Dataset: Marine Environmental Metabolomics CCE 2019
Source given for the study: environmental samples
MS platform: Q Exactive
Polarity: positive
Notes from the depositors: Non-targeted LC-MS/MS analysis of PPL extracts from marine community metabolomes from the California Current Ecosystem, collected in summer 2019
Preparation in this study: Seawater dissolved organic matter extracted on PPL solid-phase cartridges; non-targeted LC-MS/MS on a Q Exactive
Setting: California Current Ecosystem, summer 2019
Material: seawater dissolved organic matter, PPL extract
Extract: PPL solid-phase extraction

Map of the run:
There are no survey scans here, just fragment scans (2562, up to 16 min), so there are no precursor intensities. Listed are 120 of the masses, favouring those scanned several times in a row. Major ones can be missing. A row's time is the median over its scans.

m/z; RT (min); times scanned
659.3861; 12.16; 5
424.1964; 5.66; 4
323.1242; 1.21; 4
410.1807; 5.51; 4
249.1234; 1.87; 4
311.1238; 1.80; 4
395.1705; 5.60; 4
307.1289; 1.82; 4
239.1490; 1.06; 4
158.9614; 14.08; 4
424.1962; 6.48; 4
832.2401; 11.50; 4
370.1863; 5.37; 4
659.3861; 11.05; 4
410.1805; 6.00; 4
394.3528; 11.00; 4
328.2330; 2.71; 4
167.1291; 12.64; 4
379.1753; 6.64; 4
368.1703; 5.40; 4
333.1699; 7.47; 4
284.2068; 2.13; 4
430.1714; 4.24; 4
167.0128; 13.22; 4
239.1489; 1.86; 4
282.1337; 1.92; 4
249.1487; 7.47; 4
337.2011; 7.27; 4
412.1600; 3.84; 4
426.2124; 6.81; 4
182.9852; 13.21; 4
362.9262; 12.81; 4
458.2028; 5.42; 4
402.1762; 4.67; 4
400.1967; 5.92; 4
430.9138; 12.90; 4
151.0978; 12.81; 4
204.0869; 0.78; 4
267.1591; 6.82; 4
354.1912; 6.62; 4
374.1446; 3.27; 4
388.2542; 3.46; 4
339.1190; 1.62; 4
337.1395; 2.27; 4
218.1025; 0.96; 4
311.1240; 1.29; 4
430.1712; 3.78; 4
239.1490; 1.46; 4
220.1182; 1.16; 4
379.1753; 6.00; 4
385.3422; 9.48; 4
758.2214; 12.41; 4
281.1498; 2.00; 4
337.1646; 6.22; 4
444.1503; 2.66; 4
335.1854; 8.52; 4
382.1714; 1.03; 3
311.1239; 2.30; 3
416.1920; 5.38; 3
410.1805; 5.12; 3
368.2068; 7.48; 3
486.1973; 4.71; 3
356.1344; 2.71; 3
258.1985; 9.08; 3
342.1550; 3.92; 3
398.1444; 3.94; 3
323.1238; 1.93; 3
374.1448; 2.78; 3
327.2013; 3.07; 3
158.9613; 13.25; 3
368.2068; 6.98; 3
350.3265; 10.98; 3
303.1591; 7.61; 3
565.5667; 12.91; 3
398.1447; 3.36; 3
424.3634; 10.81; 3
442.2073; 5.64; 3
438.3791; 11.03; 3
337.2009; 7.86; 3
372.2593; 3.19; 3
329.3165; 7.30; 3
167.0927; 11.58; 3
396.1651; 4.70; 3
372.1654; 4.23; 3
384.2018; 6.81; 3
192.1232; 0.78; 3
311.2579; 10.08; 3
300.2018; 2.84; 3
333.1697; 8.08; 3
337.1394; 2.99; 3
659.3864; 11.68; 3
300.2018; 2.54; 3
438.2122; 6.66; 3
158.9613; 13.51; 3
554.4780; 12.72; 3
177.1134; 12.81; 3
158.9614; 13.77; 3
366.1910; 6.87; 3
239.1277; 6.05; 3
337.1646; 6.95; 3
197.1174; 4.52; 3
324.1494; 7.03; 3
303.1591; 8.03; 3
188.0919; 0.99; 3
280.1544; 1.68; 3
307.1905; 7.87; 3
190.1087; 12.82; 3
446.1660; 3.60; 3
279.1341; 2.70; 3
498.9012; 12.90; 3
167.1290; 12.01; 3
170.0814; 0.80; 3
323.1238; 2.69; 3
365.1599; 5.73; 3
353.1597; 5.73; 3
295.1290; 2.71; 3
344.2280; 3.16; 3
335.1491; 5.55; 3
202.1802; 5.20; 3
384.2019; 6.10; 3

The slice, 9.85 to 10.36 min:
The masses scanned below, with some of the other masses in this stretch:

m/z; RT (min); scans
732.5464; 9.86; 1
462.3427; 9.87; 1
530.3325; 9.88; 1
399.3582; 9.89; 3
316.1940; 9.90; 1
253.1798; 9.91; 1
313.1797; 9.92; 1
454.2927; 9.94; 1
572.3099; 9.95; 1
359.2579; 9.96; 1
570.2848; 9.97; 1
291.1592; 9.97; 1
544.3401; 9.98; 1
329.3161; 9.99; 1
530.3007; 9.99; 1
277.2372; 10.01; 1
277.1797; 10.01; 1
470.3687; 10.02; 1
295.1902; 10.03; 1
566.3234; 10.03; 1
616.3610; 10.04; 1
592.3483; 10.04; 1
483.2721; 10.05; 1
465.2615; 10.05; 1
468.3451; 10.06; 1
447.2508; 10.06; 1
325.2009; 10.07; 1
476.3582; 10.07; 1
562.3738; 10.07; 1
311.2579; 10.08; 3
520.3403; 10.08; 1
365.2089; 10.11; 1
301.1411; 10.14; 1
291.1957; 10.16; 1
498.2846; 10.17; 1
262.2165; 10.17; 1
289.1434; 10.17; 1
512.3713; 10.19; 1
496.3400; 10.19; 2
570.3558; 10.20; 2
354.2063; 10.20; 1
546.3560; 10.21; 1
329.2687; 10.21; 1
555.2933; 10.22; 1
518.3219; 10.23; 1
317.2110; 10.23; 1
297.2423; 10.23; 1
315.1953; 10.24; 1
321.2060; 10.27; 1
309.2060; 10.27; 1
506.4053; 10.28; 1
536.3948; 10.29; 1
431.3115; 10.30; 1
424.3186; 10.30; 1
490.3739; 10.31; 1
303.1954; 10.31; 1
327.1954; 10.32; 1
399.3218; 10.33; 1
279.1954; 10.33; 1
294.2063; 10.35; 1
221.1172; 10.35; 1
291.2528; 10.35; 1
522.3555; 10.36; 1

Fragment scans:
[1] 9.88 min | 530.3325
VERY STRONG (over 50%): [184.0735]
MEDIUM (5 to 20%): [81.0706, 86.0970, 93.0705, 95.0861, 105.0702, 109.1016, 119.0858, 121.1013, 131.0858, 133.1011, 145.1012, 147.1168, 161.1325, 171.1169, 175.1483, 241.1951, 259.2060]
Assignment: Low-mass fragments fit 119.0858 C9H11+, 109.1016 C8H13+, 105.0702 C8H9+, 86.0970 C5H12N+, 81.0706 C6H9+. No formula scored well. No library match.

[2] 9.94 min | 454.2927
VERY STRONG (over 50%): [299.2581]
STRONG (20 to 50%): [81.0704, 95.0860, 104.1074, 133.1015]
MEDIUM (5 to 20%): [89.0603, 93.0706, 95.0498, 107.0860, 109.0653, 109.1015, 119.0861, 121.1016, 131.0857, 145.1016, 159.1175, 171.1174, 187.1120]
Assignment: Composition C21H45NO7P+; not identified further. A better scan would help confirm this. Estimated probability 0.96.

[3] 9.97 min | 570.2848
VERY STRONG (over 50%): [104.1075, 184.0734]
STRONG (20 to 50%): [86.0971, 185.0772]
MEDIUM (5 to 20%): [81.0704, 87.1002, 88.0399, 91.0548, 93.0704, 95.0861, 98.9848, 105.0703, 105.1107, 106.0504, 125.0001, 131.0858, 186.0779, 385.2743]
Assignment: A weak lead: LPS 22:6, C28H44NO9P, [M+H]+. A better scan would help confirm this. Estimated probability 0.52.

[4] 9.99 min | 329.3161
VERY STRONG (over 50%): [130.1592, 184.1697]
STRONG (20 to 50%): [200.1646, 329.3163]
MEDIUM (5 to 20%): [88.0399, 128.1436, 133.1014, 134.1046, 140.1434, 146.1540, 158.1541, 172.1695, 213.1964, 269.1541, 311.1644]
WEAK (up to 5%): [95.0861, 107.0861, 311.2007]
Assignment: C19H41N2O2+; most likely C19H40N2O2 as [M+H]+. No structure assigned. Estimated probability 0.85.

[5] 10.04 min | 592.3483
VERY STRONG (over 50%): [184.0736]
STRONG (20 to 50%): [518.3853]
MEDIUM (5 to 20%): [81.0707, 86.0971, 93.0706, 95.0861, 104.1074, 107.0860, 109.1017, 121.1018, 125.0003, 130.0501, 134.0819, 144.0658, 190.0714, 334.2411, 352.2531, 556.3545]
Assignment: Low-mass fragments fit 144.0658 C6H10NO3+, 134.0819 C5H12NO3+, 130.0501 C5H8NO3+, 104.1074 C5H14NO+, 86.0971 C5H12N+. No formula scored well. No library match.

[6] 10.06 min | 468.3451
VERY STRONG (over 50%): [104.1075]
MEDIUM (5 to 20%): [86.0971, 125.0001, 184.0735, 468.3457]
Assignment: Assigned product ions: 184.0735 C5H15NO4P+, 125.0001 C2H6O4P+, 104.1075 C5H14NO+, 86.0971 C5H12N+. Likely the lipid LPC O-15:0 (C23H50NO6P, [M+H]+). Estimated probability 0.77.

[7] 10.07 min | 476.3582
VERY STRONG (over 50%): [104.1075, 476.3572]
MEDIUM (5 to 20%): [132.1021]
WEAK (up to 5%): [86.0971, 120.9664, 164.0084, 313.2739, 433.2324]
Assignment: Assigned ions: 132.1021 C6H14NO2+, 104.1075 C5H14NO+. C25H50NO7+; most likely C25H49NO7 as [M+H]+. No structure assigned. Estimated probability 0.72.
Possible structures for C25H49NO7 [M+H]+ (probability): CCCCCCCCCCCCCCC(=O)OCC(O)COC(OCC[N+](C)(C)C)C(=O)[O-] (46%) | other (54%)

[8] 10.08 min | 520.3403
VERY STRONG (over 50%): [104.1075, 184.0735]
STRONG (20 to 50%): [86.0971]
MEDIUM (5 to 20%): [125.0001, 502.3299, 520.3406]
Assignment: Assigned ions: 184.0735 C5H15NO4P+, 104.1075 C5H14NO+, 86.0971 C5H12N+. Level 3: LPC 18:2 | C26H50NO7P | [M+H]+.

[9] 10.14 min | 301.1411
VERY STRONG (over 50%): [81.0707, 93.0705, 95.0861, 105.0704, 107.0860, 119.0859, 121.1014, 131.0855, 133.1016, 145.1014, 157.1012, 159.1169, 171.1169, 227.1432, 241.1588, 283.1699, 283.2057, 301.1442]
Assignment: Best ion formula, uncertain: C16H22NaO4+. Estimated probability 0.60.

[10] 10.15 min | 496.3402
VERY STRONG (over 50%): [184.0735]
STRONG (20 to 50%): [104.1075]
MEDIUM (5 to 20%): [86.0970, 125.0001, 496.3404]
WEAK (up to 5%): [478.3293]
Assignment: [M+H]+ of LPC 16:0, C24H50NO7P (rule-based lipid annotation).

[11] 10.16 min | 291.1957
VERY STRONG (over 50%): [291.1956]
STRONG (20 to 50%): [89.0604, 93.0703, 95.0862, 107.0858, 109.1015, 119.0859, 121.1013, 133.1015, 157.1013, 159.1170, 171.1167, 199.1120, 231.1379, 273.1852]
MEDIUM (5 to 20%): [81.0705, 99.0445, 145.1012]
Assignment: Fragments: 273.1852 C18H25O2+, 157.1013 C12H13+. Composition C18H27O3+; not identified further. Estimated probability 1.00.
Possible structures for C18H26O3 [M+H]+ (probability): Inocoterone acetate, CCC1=C2CCC3(C)C(OC(C)=O)CCC3C2CCC1=O (12%) | CCC1OC2CC3OC(=O)CCCCC=CCC=CC2C31 (4%) | CCC1OC2C3CC1C2C=CCC=CCCCCC(=O)O3 (3%) | other (81%)

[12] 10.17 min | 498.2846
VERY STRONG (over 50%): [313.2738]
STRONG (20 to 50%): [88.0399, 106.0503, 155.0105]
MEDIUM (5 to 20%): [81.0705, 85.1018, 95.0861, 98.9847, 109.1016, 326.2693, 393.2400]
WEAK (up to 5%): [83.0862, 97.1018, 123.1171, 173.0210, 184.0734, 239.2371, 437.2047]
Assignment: A weak lead: LPS 16:0, C22H44NO9P, [M+H]+. Estimated probability 0.55.

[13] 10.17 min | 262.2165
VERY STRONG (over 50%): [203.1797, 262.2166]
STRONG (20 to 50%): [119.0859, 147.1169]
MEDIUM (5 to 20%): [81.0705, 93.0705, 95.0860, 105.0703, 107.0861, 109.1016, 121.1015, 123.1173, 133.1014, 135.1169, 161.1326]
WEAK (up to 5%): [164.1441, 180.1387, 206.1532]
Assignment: Composition C17H28NO+; not identified further. Estimated probability 0.98.

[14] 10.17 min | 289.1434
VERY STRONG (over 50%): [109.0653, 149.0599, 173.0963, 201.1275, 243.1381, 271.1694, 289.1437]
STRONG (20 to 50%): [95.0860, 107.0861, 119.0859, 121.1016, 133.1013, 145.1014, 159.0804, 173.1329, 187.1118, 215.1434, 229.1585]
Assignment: Assigned product ions: 201.1275 C14H17O+, 173.0963 C12H13O+, 109.0653 C7H9O+. Composition C17H21O4+; not identified further. Estimated probability 0.99.

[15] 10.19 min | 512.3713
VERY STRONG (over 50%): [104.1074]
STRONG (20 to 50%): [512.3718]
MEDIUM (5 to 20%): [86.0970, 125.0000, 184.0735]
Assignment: Fragments: 184.0735 C5H15NO4P+, 125.0000 C2H6O4P+, 104.1074 C5H14NO+, 86.0970 C5H12N+. Composition C25H55NO7P+; not identified further. Estimated probability 0.99.

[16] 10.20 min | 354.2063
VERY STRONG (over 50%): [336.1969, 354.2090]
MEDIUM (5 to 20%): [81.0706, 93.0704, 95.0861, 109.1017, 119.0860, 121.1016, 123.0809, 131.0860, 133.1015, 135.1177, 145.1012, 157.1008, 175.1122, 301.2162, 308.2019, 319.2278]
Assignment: Composition C22H28NO3+; not identified further. Estimated probability 0.99.

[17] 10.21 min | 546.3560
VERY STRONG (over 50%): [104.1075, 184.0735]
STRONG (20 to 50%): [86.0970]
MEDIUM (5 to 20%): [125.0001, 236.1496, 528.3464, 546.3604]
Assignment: LPC 20:3, C28H52NO7P, [M+H]+; lysophosphatidylcholine by its class-specific fragments.

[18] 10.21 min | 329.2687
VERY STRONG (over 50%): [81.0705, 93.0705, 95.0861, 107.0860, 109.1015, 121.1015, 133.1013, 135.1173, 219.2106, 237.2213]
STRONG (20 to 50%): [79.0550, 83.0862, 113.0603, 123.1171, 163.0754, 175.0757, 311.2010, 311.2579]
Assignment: Composition C19H37O4+; not identified further. Estimated probability 0.98. Class: Fatty Acyls. A better scan would help confirm this.

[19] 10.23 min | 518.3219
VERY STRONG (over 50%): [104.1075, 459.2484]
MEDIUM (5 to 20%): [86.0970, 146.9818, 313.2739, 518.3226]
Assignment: Appears at about the same time as scan 10, and together they fit one molecule, C24H50NO7P, as [M+H]+ there and [M+Na]+ here. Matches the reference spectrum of LPC 16:0: C24H50NO7P, ion [M+Na]+.

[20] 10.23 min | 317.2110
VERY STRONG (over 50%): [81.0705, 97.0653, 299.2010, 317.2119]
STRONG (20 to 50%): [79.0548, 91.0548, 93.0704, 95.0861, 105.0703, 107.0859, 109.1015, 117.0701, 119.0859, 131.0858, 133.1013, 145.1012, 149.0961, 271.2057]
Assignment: Composition C20H29O3+; not identified further. Estimated probability 1.00.

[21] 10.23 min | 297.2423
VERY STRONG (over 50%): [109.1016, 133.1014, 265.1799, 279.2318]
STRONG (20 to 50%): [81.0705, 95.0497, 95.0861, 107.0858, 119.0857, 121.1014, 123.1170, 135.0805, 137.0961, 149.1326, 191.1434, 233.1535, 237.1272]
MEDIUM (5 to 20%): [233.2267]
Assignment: Losses from the precursor: H2O to 279.2318, CH2O2 + H2O to 233.2267. C18H33O3+; most likely C18H32O3 as [M+H]+. No structure assigned. Estimated probability 0.83.

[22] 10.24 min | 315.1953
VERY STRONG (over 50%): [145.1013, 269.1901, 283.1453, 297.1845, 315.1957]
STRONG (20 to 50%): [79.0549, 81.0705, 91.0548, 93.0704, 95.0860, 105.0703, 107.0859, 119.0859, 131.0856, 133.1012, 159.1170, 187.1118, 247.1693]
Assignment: Fragment formulas: 269.1901 C19H25O+, 93.0704 C7H9+, 81.0705 C6H9+. Composition C20H27O3+; not identified further. Estimated probability 0.99.
Possible structures for C20H28O4 [M+H-H2O]+ (probability): 9-acetyloxyoctadec-10-en-12,14-diynoic acid, CCCC#CC#CC=CC(CCCCCCCC(=O)O)OC(C)=O (7%) | other (93%)

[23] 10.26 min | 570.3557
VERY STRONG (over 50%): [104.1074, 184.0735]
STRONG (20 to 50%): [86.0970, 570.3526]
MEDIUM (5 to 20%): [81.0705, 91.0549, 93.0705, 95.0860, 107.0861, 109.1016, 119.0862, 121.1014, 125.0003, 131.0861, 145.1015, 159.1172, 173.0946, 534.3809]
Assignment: lysophosphatidylcholine; LPC 22:5; C30H52NO7P; [M+H]+.

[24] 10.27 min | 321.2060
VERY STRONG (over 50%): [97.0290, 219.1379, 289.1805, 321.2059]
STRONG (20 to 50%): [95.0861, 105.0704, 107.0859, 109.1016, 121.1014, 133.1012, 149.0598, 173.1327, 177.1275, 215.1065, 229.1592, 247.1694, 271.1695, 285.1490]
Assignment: Composition C19H29O4+; not identified further. Estimated probability 1.00.

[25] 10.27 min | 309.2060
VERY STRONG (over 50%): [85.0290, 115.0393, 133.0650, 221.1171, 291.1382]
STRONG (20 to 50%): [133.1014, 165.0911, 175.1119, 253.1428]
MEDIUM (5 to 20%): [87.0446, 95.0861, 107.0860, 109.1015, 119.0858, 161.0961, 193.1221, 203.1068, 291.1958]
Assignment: Fragment formulas: 221.1171 C13H17O3+, 115.0393 C5H7O3+, 85.0290 C4H5O2+. Composition C18H29O4+; not identified further. Estimated probability 1.00.

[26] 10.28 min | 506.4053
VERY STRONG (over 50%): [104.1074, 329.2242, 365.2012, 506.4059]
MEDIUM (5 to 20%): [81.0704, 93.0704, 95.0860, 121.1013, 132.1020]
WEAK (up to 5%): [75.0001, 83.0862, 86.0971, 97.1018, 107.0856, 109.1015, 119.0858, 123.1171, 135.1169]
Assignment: Low-mass fragments fit 132.1020 C6H14NO2+, 104.1074 C5H14NO+, 95.0860 C7H11+, 93.0704 C7H9+, 81.0704 C6H9+. No formula scored well. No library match.

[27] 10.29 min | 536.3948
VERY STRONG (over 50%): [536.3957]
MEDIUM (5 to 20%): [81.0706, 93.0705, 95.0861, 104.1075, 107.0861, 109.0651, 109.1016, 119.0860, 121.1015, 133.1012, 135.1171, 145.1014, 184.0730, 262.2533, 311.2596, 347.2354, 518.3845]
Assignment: Low-mass fragments fit 109.1016 C8H13+, 107.0861 C8H11+, 104.1075 C5H14NO+, 95.0861 C7H11+, 81.0706 C6H9+. No formula scored well. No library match.

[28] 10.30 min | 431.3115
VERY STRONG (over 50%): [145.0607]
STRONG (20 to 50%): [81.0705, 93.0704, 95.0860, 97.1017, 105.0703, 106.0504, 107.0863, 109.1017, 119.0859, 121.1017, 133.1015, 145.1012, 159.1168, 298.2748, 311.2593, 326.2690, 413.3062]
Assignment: Fragment formulas: 145.0607 C5H9N2O3+, 106.0504 C3H8NO3+. C22H43N2O6+; most likely C22H42N2O6 as [M+H]+. No structure assigned. Estimated probability 0.94.
Possible structures for C22H42N2O6 [M+H]+ (probability): N-3-hydroxy-13-methyl-hexadecanoyl glycyl-serine, CC(C)CCCCCCCCCCCC(O)CC(=O)NCC(=O)NC(CO)C(=O)O (11%) | CCCCCCCCCCCCCCC(O)CC(=O)NCC(=O)NC(CO)C(=O)O (in silico) (8%) | other (81%)

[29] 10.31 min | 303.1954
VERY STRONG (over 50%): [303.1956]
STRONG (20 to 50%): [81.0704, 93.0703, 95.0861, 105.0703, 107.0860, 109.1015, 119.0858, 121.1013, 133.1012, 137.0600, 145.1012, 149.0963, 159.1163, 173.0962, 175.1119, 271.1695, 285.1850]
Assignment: Assigned ions: 285.1850 C19H25O2+, 173.0962 C12H13O+, 95.0861 C7H11+. Composition C19H27O3+; not identified further. Estimated probability 1.00.

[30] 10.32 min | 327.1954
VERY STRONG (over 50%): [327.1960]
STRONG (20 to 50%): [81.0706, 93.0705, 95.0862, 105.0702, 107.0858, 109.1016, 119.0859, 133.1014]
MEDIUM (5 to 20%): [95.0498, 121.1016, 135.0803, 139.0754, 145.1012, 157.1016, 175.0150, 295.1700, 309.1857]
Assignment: Composition C21H27O3+; not identified further. Estimated probability 1.00.

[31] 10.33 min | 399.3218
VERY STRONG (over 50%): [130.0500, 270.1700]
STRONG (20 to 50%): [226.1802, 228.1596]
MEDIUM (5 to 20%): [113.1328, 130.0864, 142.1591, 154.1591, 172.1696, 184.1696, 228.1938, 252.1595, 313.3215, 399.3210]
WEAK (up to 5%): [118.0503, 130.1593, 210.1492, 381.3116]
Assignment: C22H43N2O4+; most likely C22H42N2O4 as [M+H]+. No structure assigned. Estimated probability 0.94.

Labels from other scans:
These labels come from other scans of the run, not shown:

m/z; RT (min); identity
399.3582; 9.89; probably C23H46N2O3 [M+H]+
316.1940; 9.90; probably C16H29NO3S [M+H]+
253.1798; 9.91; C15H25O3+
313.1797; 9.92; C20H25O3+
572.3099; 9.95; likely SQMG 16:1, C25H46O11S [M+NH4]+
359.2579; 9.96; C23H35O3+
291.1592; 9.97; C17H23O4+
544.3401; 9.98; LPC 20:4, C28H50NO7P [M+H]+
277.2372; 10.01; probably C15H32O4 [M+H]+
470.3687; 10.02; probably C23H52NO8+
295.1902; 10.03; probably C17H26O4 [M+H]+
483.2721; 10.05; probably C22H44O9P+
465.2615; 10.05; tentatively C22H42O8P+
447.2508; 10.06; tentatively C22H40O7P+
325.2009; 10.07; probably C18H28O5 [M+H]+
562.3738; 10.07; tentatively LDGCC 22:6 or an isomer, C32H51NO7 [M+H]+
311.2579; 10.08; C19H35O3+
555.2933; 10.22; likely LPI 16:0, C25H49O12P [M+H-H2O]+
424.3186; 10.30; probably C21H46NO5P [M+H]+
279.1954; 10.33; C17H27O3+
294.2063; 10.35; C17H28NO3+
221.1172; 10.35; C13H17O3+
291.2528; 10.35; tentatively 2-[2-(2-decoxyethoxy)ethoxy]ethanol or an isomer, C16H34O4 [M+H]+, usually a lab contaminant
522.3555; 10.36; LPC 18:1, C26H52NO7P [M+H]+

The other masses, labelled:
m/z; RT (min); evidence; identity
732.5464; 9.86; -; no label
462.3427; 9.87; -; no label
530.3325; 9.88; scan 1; no label
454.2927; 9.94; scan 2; probably C21H45NO7P+
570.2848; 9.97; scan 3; tentatively LPS 22:6, C28H44NO9P [M+H]+
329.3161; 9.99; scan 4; probably C19H40N2O2 [M+H]+
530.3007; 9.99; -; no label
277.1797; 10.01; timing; probably [M+H-H2O]+ of the molecule that gives 295.1902 (C17H26O4)
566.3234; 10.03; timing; probably [M+Na]+ of the molecule that gives 544.3401 (LPC 20:4)
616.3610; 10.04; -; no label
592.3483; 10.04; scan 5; no label
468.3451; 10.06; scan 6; likely LPC O-15:0, C23H50NO6P [M+H]+
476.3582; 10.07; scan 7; probably C25H49NO7 [M+H]+
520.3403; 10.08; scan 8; LPC 18:2, C26H50NO7P [M+H]+
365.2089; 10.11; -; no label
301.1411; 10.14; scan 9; tentatively C16H22NaO4+
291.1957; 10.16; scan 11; C18H27O3+
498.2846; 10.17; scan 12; tentatively LPS 16:0, C22H44NO9P [M+H]+
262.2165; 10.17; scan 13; C17H28NO+
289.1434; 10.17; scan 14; C17H21O4+
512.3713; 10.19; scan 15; C25H55NO7P+
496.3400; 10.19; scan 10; LPC 16:0, C24H50NO7P [M+H]+
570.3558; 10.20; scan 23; LPC 22:5, C30H52NO7P [M+H]+
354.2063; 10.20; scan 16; C22H28NO3+
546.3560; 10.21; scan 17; LPC 20:3, C28H52NO7P [M+H]+
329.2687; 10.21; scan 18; probably C19H37O4+
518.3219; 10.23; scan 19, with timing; probably [M+Na]+ of the molecule that gives 496.3400 (LPC 16:0)
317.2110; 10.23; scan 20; C20H29O3+
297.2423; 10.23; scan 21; probably C18H32O3 [M+H]+
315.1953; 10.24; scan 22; C20H27O3+
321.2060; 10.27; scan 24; C19H29O4+
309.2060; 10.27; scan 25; C18H29O4+
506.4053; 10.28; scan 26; no label
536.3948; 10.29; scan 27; no label
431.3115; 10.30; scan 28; probably C22H42N2O6 [M+H]+
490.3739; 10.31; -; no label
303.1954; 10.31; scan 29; C19H27O3+
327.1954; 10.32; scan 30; C21H27O3+
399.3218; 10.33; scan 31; probably C22H42N2O4 [M+H]+

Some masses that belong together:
- At 9.98 min, 2 masses probably come from one molecule, LPC 20:4 (C28H50NO7P): 544.3401 [M+H]+ and 566.3234 [M+Na]+.
- At 10.03 min, 2 masses probably come from one molecule, C17H26O4: 295.1902 [M+H]+ and 277.1797 [M+H-H2O]+.
- At 10.19 min, 2 masses probably come from one molecule, LPC 16:0 (C24H50NO7P): 496.3400 [M+H]+ and 518.3219 [M+Na]+.